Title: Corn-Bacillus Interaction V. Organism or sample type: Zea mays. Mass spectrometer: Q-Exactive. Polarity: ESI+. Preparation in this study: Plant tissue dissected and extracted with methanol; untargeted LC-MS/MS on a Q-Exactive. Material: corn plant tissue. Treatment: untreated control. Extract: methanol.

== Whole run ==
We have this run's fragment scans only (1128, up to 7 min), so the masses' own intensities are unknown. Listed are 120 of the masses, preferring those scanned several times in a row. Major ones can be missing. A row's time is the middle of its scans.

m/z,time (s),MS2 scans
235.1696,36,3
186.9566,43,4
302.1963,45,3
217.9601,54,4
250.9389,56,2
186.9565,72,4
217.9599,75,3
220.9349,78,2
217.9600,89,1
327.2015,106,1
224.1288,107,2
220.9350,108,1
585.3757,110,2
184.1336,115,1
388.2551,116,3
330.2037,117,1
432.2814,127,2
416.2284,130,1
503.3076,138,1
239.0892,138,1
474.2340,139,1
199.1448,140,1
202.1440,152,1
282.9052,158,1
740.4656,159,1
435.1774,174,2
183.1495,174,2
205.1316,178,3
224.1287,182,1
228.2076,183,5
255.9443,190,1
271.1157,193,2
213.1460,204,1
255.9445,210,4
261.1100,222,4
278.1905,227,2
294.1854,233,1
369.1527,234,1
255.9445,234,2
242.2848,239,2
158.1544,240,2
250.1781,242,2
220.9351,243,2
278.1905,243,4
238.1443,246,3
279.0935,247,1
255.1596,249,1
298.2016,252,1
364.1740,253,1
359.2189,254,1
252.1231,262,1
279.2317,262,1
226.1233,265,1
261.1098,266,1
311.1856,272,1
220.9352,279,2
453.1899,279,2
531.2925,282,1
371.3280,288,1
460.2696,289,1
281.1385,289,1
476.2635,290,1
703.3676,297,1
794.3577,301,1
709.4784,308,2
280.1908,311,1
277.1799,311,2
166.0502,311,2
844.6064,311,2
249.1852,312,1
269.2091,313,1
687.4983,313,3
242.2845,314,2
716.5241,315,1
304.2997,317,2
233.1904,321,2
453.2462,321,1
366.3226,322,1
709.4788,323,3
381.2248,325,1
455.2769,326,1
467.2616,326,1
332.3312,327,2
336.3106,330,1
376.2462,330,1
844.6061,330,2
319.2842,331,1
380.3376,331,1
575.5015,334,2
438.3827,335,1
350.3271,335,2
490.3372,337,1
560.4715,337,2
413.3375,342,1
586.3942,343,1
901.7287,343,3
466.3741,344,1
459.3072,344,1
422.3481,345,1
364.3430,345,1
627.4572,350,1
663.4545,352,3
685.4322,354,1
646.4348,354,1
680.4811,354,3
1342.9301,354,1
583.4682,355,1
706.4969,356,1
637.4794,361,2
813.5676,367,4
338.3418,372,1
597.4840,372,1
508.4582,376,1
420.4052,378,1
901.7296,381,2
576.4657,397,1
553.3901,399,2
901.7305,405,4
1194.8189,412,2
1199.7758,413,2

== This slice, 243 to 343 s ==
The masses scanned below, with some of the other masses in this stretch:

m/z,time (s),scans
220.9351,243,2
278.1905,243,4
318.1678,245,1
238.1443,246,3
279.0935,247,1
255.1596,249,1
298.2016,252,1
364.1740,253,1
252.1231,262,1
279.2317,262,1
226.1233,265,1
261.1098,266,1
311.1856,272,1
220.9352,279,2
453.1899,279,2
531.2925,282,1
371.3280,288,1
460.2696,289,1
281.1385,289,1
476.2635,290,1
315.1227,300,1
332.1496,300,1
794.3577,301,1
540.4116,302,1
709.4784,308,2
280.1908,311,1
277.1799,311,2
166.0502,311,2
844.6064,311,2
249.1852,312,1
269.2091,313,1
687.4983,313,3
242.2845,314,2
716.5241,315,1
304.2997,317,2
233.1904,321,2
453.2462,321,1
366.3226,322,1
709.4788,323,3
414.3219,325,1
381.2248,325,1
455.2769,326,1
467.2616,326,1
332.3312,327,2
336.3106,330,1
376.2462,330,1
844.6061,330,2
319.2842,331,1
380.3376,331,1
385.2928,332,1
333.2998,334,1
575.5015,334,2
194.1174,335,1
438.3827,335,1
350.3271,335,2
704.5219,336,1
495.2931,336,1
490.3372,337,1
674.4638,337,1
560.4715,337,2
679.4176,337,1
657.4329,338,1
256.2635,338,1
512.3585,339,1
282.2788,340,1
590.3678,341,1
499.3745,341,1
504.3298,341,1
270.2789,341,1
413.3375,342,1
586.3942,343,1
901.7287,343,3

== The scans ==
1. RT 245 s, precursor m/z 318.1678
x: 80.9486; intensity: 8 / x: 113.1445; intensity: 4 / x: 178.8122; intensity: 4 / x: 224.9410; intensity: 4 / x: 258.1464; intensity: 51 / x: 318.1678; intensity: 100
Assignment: Ion formula C16H25NNaO4+; adduct and structure open. (p = 0.98).
Peak formulas, by exact mass:
- 318.1678 = C16H25NNaO4+ (precursor)
- 258.1464 = C14H21NNaO2+

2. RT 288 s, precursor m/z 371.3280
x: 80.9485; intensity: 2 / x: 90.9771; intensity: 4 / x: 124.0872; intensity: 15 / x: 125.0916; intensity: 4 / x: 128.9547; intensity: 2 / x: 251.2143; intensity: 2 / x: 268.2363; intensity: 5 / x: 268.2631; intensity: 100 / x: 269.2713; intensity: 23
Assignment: Ion formula C21H43N2O3+; adduct and structure open. (p = 0.99).
Peak formulas, by exact mass:
- 268.2631 = C17H34NO+

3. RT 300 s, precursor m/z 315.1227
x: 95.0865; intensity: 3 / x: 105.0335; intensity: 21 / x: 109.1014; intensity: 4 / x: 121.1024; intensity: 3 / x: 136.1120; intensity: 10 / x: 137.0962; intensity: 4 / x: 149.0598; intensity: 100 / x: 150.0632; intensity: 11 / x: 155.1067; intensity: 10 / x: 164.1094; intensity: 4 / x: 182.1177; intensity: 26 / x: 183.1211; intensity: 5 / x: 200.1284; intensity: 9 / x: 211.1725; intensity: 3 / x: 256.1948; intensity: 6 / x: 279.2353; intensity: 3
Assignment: [M+H]+ of C18H18O5, probably Diethylene glycol dibenzoate, O=C(OCCOCCOC(=O)c1ccccc1)c1ccccc1. (p = 0.84).
Peak formulas, by exact mass:
- 149.0598 = C9H9O2+
- 137.0962 = C9H13O+
- 109.1014 = C8H13+
- 105.0335 = C7H5O+ benzoyl
Ranked candidates for C18H18O5 [M+H]+:
- Diethylene glycol dibenzoate, O=C(OCCOCCOC(=O)c1ccccc1)c1ccccc1: 0.84
- something else: 0.16

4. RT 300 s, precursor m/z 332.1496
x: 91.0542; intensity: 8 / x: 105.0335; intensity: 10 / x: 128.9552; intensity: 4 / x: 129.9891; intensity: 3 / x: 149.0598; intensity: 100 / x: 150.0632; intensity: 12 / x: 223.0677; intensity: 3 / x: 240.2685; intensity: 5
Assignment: Comes out with scan 3, and the two masses fit one molecule, C18H18O5, as [M+H]+ there and [M+NH4]+ here. [M+NH4]+ of C18H18O5: Diethylene glycol dibenzoate, O=C(OCCOCCOC(=O)c1ccccc1)c1ccccc1. (p = 0.96). Class: Benzene and substituted derivatives.
Peak formulas, by exact mass:
- 149.0598 = C9H9O2+
- 105.0335 = C7H5O+ benzoyl
- 91.0542 = C7H7+
Ranked candidates for C18H18O5 [M+NH4]+:
- Diethylene glycol dibenzoate, O=C(OCCOCCOC(=O)c1ccccc1)c1ccccc1: 0.96
- something else: 0.04

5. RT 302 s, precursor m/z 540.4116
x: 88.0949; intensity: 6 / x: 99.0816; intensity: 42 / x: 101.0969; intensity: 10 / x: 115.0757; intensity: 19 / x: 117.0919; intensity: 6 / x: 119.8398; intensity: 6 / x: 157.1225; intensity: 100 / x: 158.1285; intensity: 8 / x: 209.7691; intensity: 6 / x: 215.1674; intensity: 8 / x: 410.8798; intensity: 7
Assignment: Ion C27H58NO9+, likely [M+NH4]+ of C27H54O9; structure open. (p = 0.94). Class: Organooxygen compounds.
Peak formulas, by exact mass:
- 157.1225 = C9H17O2+
- 117.0919 = C6H13O2+
- 115.0757 = C6H11O2+
- 101.0969 = C6H13O+
Ranked candidates for C27H54O9 [M+NH4]+:
- C=CCOCC(C)OCC(C)OCC(C)OCC(C)OCC(C)OCC(C)OCC(C)OCC(C)O (in silico): 0.20
- something else: 0.80

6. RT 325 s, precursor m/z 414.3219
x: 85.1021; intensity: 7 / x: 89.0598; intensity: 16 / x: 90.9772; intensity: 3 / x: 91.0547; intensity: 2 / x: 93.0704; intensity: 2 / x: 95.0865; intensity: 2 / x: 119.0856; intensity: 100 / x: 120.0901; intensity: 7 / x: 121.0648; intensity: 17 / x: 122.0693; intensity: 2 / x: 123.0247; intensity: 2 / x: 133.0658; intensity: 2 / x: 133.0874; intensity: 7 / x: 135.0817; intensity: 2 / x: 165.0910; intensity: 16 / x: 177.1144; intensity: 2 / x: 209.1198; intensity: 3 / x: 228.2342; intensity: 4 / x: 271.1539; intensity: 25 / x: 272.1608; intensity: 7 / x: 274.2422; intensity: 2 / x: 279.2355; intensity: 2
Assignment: Ion C23H44NO5+, likely [M+NH4]+ of C23H40O5; structure open. (p = 0.96).
Peak formulas, by exact mass:
- 271.1539 = C14H23O5+
- 165.0910 = C10H13O2+
- 121.0648 = C8H9O+
- 119.0856 = C9H11+
- 85.1021 = C6H13+
Ranked candidates for C23H40O5 [M+NH4]+:
- nonoxynol 4, CCCCCCCCCc1ccc(OCCOCCOCCOCCO)cc1: 0.08
- CCCCCCC(C)(C)c1ccc(OCCOCCOCCOCCO)cc1: 0.05
- something else: 0.87

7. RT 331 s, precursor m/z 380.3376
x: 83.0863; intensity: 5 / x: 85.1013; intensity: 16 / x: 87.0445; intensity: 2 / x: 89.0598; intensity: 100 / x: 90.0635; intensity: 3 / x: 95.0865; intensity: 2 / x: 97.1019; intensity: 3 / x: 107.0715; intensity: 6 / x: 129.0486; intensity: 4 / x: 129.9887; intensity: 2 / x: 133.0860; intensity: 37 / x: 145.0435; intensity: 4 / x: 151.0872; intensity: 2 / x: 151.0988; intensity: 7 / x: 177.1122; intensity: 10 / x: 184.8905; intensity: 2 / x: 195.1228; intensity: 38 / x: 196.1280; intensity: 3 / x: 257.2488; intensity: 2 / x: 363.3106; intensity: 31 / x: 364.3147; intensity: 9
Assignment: [M+NH4]+ of C20H42O5; probably 3,6,9,12-Tetraoxatetracosan-1-ol, CCCCCCCCCCCCOCCOCCOCCOCCO or a near isomer. (p = 0.82). Class: Organooxygen compounds.
Peak formulas, by exact mass:
- 363.3106 = C20H43O5+
- 195.1228 = C8H19O5+
- 85.1013 = C6H13+
- 83.0863 = C6H11+

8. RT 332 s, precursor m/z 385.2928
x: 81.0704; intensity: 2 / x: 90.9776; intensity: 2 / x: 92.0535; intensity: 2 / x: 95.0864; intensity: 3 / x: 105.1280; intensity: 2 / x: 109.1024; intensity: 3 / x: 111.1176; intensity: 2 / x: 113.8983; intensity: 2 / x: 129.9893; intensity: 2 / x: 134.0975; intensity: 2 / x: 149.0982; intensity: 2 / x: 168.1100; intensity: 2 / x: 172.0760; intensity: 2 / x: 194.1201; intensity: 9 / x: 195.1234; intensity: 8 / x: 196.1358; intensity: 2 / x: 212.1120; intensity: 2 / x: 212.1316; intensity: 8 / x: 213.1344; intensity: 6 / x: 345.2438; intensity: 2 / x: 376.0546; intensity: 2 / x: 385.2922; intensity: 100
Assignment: Elutes with scan 7, and the two masses fit one molecule, C20H42O5, as [M+NH4]+ there and [M+Na]+ here. That would make the ion C20H42NaO5+.

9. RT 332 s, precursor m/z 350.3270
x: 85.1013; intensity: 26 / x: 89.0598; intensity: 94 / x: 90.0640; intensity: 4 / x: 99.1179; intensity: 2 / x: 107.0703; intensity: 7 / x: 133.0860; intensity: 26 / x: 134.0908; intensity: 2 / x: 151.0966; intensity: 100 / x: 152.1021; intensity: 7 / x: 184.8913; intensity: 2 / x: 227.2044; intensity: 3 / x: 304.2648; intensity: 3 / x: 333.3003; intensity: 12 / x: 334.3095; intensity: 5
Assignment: Tentatively 2-[2-(2-tridecoxyethoxy)ethoxy]ethanol, CCCCCCCCCCCCCOCCOCCOCCO or a related isomer (C19H40O4, [M+NH4]+). (p = 0.56). Class: Organooxygen compounds.
Peak formulas, by exact mass:
- 333.3003 = C19H41O4+
- 151.0966 = C6H15O4+
- 107.0703 = C4H11O3+
- 85.1013 = C6H13+

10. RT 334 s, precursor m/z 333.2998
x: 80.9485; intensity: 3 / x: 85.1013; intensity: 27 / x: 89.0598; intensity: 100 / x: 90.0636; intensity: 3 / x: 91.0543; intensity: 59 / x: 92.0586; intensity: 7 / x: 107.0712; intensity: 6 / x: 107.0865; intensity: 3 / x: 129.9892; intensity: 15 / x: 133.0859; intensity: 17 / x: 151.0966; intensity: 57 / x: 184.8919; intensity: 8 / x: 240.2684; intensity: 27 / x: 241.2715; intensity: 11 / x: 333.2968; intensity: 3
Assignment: Appears at about the same time as scan 9, and the two masses fit one molecule, C19H40O4, as [M+NH4]+ there and [M+H]+ here. Tentatively 2-[2-(2-tridecoxyethoxy)ethoxy]ethanol, CCCCCCCCCCCCCOCCOCCOCCO or a related isomer (C19H40O4, [M+H]+). (p = 0.61). Class: Organooxygen compounds.
Peak formulas, by exact mass:
- 333.2968 = C19H41O4+ (precursor)
- 151.0966 = C6H15O4+
- 107.0712 = C4H11O3+
- 91.0543 = C7H7+
- 85.1013 = C6H13+

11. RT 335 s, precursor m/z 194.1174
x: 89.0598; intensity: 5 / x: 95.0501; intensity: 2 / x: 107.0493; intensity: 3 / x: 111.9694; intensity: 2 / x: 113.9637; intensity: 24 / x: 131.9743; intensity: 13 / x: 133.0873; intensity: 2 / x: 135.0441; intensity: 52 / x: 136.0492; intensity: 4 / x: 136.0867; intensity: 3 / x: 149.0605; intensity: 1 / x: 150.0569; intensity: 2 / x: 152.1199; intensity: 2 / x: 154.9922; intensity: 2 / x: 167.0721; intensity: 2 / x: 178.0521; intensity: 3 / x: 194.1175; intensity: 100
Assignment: Best ion formula, uncertain: C11H16NO2+. (p = 0.79).
Peak formulas, by exact mass:
- 194.1175 = C11H16NO2+ (precursor)
- 135.0441 = C8H7O2+
- 107.0493 = C7H7O+
- 95.0501 = C6H7O+

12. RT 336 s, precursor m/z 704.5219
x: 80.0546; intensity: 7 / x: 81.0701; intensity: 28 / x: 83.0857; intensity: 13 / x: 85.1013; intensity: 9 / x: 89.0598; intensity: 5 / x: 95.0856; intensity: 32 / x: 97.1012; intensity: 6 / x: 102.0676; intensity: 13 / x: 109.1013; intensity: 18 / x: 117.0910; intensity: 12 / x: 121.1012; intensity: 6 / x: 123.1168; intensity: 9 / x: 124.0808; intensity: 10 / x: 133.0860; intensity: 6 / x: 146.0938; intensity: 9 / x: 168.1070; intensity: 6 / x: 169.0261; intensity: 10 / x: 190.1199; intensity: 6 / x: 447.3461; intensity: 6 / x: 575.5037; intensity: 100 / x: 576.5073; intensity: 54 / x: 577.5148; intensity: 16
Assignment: Ion C38H75NO8P+, likely [M+NH4]+ of C38H71O8P; structure open. (p = 0.94). Class: Glycerophospholipids.
Peak formulas, by exact mass:
- 575.5037 = C37H67O4+
- 169.0261 = C4H10O5P+
- 123.1168 = C9H15+
- 121.1012 = C9H13+
- 117.0910 = C6H13O2+
- 109.1013 = C8H13+
- 97.1012 = C7H13+
- 95.0856 = C7H11+
- 85.1013 = C6H13+
- 83.0857 = C6H11+
- 81.0701 = C6H9+

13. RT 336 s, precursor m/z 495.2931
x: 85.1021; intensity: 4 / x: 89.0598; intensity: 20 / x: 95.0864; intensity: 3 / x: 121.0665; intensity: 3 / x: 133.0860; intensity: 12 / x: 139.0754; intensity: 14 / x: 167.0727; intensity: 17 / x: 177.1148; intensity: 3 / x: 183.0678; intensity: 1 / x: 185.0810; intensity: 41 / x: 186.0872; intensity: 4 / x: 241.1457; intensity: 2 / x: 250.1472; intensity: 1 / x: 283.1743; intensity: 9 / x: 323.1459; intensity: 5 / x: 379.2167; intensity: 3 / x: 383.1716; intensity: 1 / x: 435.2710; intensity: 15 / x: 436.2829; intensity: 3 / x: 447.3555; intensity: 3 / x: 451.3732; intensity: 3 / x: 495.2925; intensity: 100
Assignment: Best ion formula, uncertain: C25H44NaO8+. A better scan would help confirm this. (p = 0.72).
Peak formulas, by exact mass:
- 495.2925 = C25H44NaO8+ (precursor)
- 435.2710 = C23H40NaO6+
- 323.1459 = C15H24NaO6+
- 283.1743 = C12H27O7+
- 185.0810 = C9H13O4+
- 139.0754 = C8H11O2+
- 133.0860 = C6H13O3+
- 95.0864 = C7H11+
- 89.0598 = C4H9O2+
- 85.1021 = C6H13+

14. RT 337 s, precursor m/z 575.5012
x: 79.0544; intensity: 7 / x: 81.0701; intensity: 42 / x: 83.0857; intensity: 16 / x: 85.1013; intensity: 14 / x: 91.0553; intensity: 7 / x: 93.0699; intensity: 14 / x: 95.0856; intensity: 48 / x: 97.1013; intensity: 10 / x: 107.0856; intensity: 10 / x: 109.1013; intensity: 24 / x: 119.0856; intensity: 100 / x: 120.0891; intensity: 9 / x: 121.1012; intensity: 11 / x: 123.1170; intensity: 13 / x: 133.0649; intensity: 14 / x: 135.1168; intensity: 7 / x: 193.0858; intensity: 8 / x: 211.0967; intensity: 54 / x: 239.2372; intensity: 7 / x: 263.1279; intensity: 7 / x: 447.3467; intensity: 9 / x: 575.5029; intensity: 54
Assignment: Best ion formula, uncertain: C37H67O4+.
Peak formulas, by exact mass:
- 575.5029 = C37H67O4+ (precursor)
- 447.3467 = C28H47O4+
- 239.2372 = C16H31O+
- 211.0967 = C11H15O4+
- 193.0858 = C11H13O3+
- 135.1168 = C10H15+
- 133.0649 = C9H9O+
- 123.1170 = C9H15+
- 121.1012 = C9H13+
- 119.0856 = C9H11+
- 109.1013 = C8H13+
- 107.0856 = C8H11+
- 97.1013 = C7H13+
- 95.0856 = C7H11+
- 93.0699 = C7H9+
- 85.1013 = C6H13+
- 83.0857 = C6H11+
- 81.0701 = C6H9+
- 79.0544 = C6H7+

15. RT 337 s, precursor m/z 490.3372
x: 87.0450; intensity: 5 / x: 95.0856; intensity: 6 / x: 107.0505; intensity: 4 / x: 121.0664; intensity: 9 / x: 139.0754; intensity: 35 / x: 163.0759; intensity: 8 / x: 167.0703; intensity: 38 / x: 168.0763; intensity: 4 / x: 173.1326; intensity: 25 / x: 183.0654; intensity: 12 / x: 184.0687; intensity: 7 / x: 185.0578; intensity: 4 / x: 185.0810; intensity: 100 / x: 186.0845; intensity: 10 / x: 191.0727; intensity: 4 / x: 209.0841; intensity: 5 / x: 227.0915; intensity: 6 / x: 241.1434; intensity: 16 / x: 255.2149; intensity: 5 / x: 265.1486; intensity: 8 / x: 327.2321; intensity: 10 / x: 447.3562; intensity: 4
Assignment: Ion C25H48NO8+, likely [M+NH4]+ of C25H44O8; structure open. (p = 0.89). Class: Carboxylic acids and derivatives.
Peak formulas, by exact mass:
- 327.2321 = C22H31O2+
- 241.1434 = C13H21O4+
- 227.0915 = C11H15O5+
- 185.0810 = C9H13O4+
- 183.0654 = C9H11O4+
- 173.1326 = C13H17+
- 167.0703 = C9H11O3+
- 163.0759 = C10H11O2+
- 139.0754 = C8H11O2+
- 95.0856 = C7H11+
- 87.0450 = C4H7O2+

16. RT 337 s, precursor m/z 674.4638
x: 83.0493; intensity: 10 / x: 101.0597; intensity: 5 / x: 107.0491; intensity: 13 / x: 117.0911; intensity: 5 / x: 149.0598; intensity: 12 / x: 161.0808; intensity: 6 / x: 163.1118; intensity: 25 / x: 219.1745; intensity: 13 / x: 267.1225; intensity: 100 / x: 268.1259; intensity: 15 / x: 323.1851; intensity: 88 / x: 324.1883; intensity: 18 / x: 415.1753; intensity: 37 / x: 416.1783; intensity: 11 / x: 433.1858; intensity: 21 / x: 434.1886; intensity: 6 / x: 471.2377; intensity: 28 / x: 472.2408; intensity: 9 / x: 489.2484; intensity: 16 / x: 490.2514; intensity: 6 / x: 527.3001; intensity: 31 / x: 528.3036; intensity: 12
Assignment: [M+NH4]+ of C39H60O8, probably CC(C)(C)c1cc(CCC(=O)OCC(CO)(CO)COC(=O)CCc2cc(C(C)(C)C)c(O)c(C(C)(C)C)c2)cc(C(C)(C)C)c1O. (p = 0.75). Class: Benzene and substituted derivatives.
Peak formulas, by exact mass:
- 489.2484 = C27H37O8+
- 433.1858 = C23H29O8+
- 323.1851 = C18H27O5+
- 267.1225 = C14H19O5+
- 219.1745 = C15H23O+
- 163.1118 = C11H15O+
- 161.0808 = C7H13O4+
- 149.0598 = C9H9O2+
- 117.0911 = C6H13O2+
- 107.0491 = C7H7O+ hydroxybenzyl
- 101.0597 = C5H9O2+
- 83.0493 = C5H7O+
Ranked candidates for C39H60O8 [M+NH4]+:
- CC(C)(C)c1cc(CCC(=O)OCC(CO)(CO)COC(=O)CCc2cc(C(C)(C)C)c(O)c(C(C)(C)C)c2)cc(C(C)(C)C)c1O: 0.75
- something else: 0.25

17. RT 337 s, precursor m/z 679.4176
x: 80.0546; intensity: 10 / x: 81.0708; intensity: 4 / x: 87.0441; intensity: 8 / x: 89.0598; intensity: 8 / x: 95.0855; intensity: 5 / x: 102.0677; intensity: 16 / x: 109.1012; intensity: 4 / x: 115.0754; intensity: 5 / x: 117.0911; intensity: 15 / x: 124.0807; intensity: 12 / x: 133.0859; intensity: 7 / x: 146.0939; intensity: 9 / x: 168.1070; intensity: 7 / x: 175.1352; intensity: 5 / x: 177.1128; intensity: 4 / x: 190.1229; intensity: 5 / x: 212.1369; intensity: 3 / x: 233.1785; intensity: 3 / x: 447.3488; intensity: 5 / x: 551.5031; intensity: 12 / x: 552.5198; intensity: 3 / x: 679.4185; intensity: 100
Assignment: Comes out with scan 16, and the two masses fit one molecule, C39H60O8, as [M+NH4]+ there and [M+Na]+ here. That would make the ion C39H60NaO8+.
Peak formulas, by exact mass:
- 679.4185 = C39H60NaO8+ (precursor)
- 447.3488 = C28H47O4+
- 117.0911 = C6H13O2+
- 115.0754 = C6H11O2+
- 109.1012 = C8H13+
- 95.0855 = C7H11+
- 87.0441 = C4H7O2+
- 81.0708 = C6H9+

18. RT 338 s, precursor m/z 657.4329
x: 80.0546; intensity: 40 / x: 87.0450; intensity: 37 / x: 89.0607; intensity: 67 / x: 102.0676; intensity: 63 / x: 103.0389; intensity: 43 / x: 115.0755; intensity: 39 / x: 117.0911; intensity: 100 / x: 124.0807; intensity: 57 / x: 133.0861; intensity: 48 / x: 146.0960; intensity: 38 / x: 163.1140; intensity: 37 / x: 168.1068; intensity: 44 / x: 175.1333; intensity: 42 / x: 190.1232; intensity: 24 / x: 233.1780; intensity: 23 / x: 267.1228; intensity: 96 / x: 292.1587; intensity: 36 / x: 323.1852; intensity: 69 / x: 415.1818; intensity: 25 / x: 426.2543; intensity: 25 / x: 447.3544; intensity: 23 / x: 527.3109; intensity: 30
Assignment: Ion C39H61O8+, likely [M+H]+ of C39H60O8; structure open. A better scan would help confirm this. (p = 0.72).
Peak formulas, by exact mass:
- 323.1852 = C18H27O5+
- 267.1228 = C14H19O5+
- 175.1333 = C9H19O3+
- 117.0911 = C6H13O2+
- 115.0755 = C6H11O2+
- 103.0389 = C4H7O3+
- 87.0450 = C4H7O2+
Ranked candidates for C39H60O8 [M+H]+:
- CC(C)(C)c1cc(CCC(=O)OCC(CO)(CO)COC(=O)CCc2cc(C(C)(C)C)c(O)c(C(C)(C)C)c2)cc(C(C)(C)C)c1O: 0.23
- something else: 0.77

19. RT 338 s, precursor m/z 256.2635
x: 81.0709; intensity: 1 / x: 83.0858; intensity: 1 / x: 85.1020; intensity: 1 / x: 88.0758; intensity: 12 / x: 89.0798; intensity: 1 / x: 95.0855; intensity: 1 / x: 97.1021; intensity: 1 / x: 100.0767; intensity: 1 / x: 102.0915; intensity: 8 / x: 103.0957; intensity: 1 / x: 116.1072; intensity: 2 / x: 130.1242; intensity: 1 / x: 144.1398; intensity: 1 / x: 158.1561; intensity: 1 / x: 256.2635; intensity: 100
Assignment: [M+H]+ of C16H33NO; probably Palmitamide, CCCCCCCCCCCCCCCC(N)=O or a near isomer. (p = 0.78). Class: Fatty Acyls.
Peak formulas, by exact mass:
- 256.2635 = C16H34NO+ (precursor)
- 116.1072 = C6H14NO+
- 102.0915 = C5H12NO+
- 100.0767 = C5H10NO+
- 97.1021 = C7H13+
- 95.0855 = C7H11+
- 88.0758 = C4H10NO+
- 85.1020 = C6H13+
- 83.0858 = C6H11+
- 81.0709 = C6H9+

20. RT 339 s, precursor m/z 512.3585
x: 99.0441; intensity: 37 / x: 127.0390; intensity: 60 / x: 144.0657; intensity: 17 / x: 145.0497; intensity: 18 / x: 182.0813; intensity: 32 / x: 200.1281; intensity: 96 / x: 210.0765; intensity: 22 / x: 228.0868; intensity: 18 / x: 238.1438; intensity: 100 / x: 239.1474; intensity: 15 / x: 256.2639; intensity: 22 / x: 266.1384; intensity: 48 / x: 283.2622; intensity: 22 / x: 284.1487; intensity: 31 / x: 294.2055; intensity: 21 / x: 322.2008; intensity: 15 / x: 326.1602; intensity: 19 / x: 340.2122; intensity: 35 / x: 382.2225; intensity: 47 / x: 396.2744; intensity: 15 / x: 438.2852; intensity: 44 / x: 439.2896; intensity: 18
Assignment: Best ion formula, uncertain: C28H50NO7+. (p = 0.64).
Peak formulas, by exact mass:
- 438.2852 = C24H40NO6+
- 396.2744 = C22H38NO5+
- 382.2225 = C20H32NO6+
- 340.2122 = C18H30NO5+
- 326.1602 = C16H24NO6+
- 322.2008 = C18H28NO4+
- 294.2055 = C17H28NO3+
- 284.1487 = C14H22NO5+
- 283.2622 = C18H35O2+
- 266.1384 = C14H20NO4+
- 256.2639 = C16H34NO+
- 238.1438 = C13H20NO3+
- 228.0868 = C10H14NO5+
- 210.0765 = C10H12NO4+
- 200.1281 = C10H18NO3+
- 182.0813 = C9H12NO3+
- 145.0497 = C6H9O4+
- 144.0657 = C6H10NO3+
- 127.0390 = C6H7O3+
- 99.0441 = C5H7O2+

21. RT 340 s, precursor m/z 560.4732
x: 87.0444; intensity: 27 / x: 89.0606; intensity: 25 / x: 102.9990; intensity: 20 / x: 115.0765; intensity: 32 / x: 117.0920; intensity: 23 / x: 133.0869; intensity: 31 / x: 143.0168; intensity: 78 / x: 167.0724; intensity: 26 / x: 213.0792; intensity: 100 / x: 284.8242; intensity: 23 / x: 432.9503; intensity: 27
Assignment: Best ion formula, uncertain: C32H66NO4S+. A better scan would help confirm this.

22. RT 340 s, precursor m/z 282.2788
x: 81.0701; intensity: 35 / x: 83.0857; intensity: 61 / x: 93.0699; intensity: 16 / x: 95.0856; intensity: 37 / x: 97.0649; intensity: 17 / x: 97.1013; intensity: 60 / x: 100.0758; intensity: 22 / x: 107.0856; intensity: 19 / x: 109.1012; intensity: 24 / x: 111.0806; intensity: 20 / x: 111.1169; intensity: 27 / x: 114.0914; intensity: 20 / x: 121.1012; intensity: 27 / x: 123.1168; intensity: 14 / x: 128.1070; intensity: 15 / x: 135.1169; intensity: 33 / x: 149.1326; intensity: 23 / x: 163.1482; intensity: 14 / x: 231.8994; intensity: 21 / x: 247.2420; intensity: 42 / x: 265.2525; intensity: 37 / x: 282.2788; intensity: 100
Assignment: A weak lead: FA 18:1 amide, C18H35NO, [M+H]+. (p = 0.52).
Peak formulas, by exact mass:
- 282.2788 = C18H36NO+ (precursor)
- 265.2525 = C18H33O+
- 247.2420 = C18H31+
- 149.1326 = C11H17+
- 135.1169 = C10H15+
- 128.1070 = C7H14NO+
- 123.1168 = C9H15+
- 121.1012 = C9H13+
- 114.0914 = C6H12NO+
- 111.1169 = C8H15+
- 111.0806 = C7H11O+
- 109.1012 = C8H13+
- 107.0856 = C8H11+
- 100.0758 = C5H10NO+
- 97.1013 = C7H13+
- 97.0649 = C6H9O+
- 95.0856 = C7H11+
- 93.0699 = C7H9+
- 83.0857 = C6H11+
- 81.0701 = C6H9+

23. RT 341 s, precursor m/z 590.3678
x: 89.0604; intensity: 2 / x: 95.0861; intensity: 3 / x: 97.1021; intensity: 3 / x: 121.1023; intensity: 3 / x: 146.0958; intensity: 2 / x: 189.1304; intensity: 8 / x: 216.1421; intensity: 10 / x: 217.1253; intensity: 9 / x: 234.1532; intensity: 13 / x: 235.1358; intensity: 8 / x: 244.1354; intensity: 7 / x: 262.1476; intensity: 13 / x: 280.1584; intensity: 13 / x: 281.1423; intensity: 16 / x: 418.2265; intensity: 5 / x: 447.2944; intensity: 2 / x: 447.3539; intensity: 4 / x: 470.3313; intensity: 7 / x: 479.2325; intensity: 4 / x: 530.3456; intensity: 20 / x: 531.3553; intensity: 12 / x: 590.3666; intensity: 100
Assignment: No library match. No formula scored well. Losses from the precursor: C2H4O2 to 530.3456.

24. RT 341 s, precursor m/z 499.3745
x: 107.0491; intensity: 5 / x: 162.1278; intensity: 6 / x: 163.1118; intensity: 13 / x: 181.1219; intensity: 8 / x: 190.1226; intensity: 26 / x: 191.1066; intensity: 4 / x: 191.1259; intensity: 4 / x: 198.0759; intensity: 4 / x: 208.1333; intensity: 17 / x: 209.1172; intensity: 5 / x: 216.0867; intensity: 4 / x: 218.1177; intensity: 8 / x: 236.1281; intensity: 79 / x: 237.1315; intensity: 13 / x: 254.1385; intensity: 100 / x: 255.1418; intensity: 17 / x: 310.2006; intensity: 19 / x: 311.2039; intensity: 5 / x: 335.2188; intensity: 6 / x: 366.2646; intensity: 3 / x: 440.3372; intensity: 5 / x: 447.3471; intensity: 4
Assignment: Best ion formula, uncertain: C27H51N2O6+. (p = 0.61).
Peak formulas, by exact mass:
- 440.3372 = C25H46NO5+
- 335.2188 = C15H31N2O6+
- 310.2006 = C17H28NO4+
- 254.1385 = C13H20NO4+
- 236.1281 = C13H18NO3+
- 218.1177 = C13H16NO2+
- 209.1172 = C12H17O3+
- 208.1333 = C12H18NO2+
- 190.1226 = C12H16NO+
- 181.1219 = C11H17O2+
- 163.1118 = C11H15O+
- 162.1278 = C11H16N+
- 107.0491 = C7H7O+

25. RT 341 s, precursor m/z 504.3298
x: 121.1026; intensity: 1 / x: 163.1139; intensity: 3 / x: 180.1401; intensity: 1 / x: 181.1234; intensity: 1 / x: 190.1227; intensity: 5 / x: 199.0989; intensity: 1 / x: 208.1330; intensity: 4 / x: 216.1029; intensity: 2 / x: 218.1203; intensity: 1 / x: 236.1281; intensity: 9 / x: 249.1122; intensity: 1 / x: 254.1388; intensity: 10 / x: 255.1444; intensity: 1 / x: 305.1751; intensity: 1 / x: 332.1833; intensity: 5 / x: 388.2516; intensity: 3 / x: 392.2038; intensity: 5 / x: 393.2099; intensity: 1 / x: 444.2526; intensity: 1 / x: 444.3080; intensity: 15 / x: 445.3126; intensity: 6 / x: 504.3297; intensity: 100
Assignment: Best ion formula, uncertain: C24H51KNO7+. Another ion of the same compound would help confirm this. (p = 0.86).
Peak formulas, by exact mass:
- 504.3297 = C24H51KNO7+ (precursor)
- 444.3080 = C22H47KNO5+
- 392.2038 = C16H35KNO7+
- 332.1833 = C14H31KNO5+
- 208.1330 = C12H18NO2+
- 190.1227 = C12H16NO+
- 181.1234 = C11H17O2+

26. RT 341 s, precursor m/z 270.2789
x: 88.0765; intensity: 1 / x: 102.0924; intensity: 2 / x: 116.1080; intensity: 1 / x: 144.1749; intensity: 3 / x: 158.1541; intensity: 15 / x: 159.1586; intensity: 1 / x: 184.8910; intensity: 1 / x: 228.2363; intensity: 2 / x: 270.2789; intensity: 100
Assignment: Ion C17H36NO+, likely [M+H]+ of C17H35NO; structure open. (p = 0.85). Class: Fatty Acyls.
Peak formulas, by exact mass:
- 270.2789 = C17H36NO+ (precursor)
- 158.1541 = C9H20NO+
- 144.1749 = C9H22N+
- 102.0924 = C5H12NO+
- 88.0765 = C4H10NO+
Ranked candidates for C17H35NO [M+H]+:
- N-octylnonanamide, CCCCCCCCNC(=O)CCCCCCCC: 0.14
- N-nonyloctanamide, CCCCCCCCCNC(=O)CCCCCCC: 0.03
- something else: 0.83

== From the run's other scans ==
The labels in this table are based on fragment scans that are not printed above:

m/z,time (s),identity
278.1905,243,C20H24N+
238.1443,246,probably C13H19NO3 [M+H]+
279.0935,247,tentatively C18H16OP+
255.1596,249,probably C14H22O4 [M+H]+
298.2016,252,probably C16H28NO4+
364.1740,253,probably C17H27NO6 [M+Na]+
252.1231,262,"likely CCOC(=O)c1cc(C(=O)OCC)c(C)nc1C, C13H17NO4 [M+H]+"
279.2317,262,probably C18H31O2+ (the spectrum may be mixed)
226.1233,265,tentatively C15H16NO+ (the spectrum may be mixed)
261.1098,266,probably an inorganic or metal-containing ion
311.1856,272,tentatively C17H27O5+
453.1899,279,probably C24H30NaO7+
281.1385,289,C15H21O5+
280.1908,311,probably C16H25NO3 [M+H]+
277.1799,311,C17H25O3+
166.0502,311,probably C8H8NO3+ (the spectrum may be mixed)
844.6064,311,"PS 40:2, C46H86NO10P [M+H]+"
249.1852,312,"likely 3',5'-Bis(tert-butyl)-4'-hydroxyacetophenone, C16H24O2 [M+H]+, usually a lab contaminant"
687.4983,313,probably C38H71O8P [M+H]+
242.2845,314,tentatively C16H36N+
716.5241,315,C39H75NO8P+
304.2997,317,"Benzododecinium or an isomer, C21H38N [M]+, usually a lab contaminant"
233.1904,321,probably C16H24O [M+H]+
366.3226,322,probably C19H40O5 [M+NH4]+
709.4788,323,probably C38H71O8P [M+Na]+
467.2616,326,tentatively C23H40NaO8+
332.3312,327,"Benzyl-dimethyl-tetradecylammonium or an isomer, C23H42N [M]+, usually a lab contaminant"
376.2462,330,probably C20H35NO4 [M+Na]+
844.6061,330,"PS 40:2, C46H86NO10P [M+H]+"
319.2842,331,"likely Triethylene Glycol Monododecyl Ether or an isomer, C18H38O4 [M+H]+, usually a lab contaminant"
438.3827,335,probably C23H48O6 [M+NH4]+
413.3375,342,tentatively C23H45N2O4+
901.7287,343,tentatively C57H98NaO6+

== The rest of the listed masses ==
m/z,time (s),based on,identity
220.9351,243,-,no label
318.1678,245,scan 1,C16H25NNaO4+
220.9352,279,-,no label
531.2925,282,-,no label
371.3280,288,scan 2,C21H43N2O3+
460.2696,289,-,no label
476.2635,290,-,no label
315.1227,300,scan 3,"likely Diethylene glycol dibenzoate, C18H18O5 [M+H]+, usually a lab contaminant"
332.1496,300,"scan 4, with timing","probably [M+NH4]+ of the molecule that gives 315.1227 (likely Diethylene glycol dibenzoate), usually a lab contaminant"
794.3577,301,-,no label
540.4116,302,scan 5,probably C27H54O9 [M+NH4]+
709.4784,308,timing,probably [M+Na]+ of the molecule that gives 687.4983 (C38H71O8P)
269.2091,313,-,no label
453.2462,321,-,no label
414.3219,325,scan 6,probably C23H40O5 [M+NH4]+
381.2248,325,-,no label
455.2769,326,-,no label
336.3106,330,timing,"probably [M+NH4]+ of the molecule that gives 319.2842 (likely Triethylene Glycol Monododecyl Ether or an isomer), usually a lab contaminant"
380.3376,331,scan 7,"likely 3,6,9,12-Tetraoxatetracosan-1-ol or an isomer, C20H42O5 [M+NH4]+, usually a lab contaminant"
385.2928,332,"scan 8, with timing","probably [M+Na]+ of the molecule that gives 380.3376 (likely 3,6,9,12-Tetraoxatetracosan-1-ol or an isomer), usually a lab contaminant"
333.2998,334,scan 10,"tentatively 2-[2-(2-tridecoxyethoxy)ethoxy]ethanol or an isomer, C19H40O4 [M+H]+, usually a lab contaminant"
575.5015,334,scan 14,tentatively C37H67O4+
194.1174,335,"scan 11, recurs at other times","tentatively C11H16NO2+ (perhaps background, or a peak's tail)"
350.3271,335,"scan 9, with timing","probably [M+NH4]+ of the molecule that gives 333.2998 (tentatively 2-[2-(2-tridecoxyethoxy)ethoxy]ethanol or an isomer), usually a lab contaminant"
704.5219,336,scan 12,probably C38H71O8P [M+NH4]+
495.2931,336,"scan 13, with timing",probably [M+Na]+ of the molecule that gives 490.3372 (C25H44O8)
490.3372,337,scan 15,probably C25H44O8 [M+NH4]+
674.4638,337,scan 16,"likely CC(C)(C)c1cc(CCC(=O)OCC(CO)(CO)COC(=O)CCc2cc(C(C)(C)C)c(O)c(C(C)(C)C)c2)cc(C(C)(C)C)c1O, C39H60O8 [M+NH4]+, usually a lab contaminant"
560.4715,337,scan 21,tentatively C32H66NO4S+
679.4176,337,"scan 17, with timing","probably [M+Na]+ of the molecule that gives 674.4638 (C39H60O8), usually a lab contaminant"
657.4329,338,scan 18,probably C39H60O8 [M+H]+
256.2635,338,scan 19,"likely Palmitamide or an isomer, C16H33NO [M+H]+, usually a lab contaminant"
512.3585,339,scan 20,tentatively C28H50NO7+
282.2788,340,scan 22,"tentatively FA 18:1 amide, C18H35NO [M+H]+, usually a lab contaminant"
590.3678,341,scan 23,no label
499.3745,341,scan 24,tentatively C27H51N2O6+
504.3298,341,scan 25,tentatively C24H51KNO7+
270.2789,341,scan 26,probably C17H35NO [M+H]+
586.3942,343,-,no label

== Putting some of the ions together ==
- At 300 s, 2 masses probably come from one molecule, likely Diethylene glycol dibenzoate (C18H18O5), usually a lab contaminant: 315.1227 [M+H]+ and 332.1496 [M+NH4]+.
- At 313 s, 2 masses probably come from one molecule, C38H71O8P: 687.4983 [M+H]+ and 709.4784 [M+Na]+.
- At 331 s, 2 masses probably come from one molecule, likely Triethylene Glycol Monododecyl Ether or an isomer (C18H38O4), usually a lab contaminant: 319.2842 [M+H]+ and 336.3106 [M+NH4]+.
- At 331 s, 2 masses probably come from one molecule, likely 3,6,9,12-Tetraoxatetracosan-1-ol or an isomer (C20H42O5), usually a lab contaminant: 380.3376 [M+NH4]+ and 385.2928 [M+Na]+.
- At 334 s, 2 masses probably come from one molecule, tentatively 2-[2-(2-tridecoxyethoxy)ethoxy]ethanol or an isomer (C19H40O4), usually a lab contaminant: 333.2998 [M+H]+ and 350.3271 [M+NH4]+.
- At 337 s, 2 masses probably come from one molecule, C25H44O8: 490.3372 [M+NH4]+ and 495.2931 [M+Na]+.
- At 337 s, 2 masses probably come from one molecule, likely CC(C)(C)c1cc(CCC(=O)OCC(CO)(CO)COC(=O)CCc2cc(C(C)(C)C)c(O)c(C(C)(C)C)c2)cc(C(C)(C)C)c1O (C39H60O8), usually a lab contaminant: 674.4638 [M+NH4]+ and 679.4176 [M+Na]+.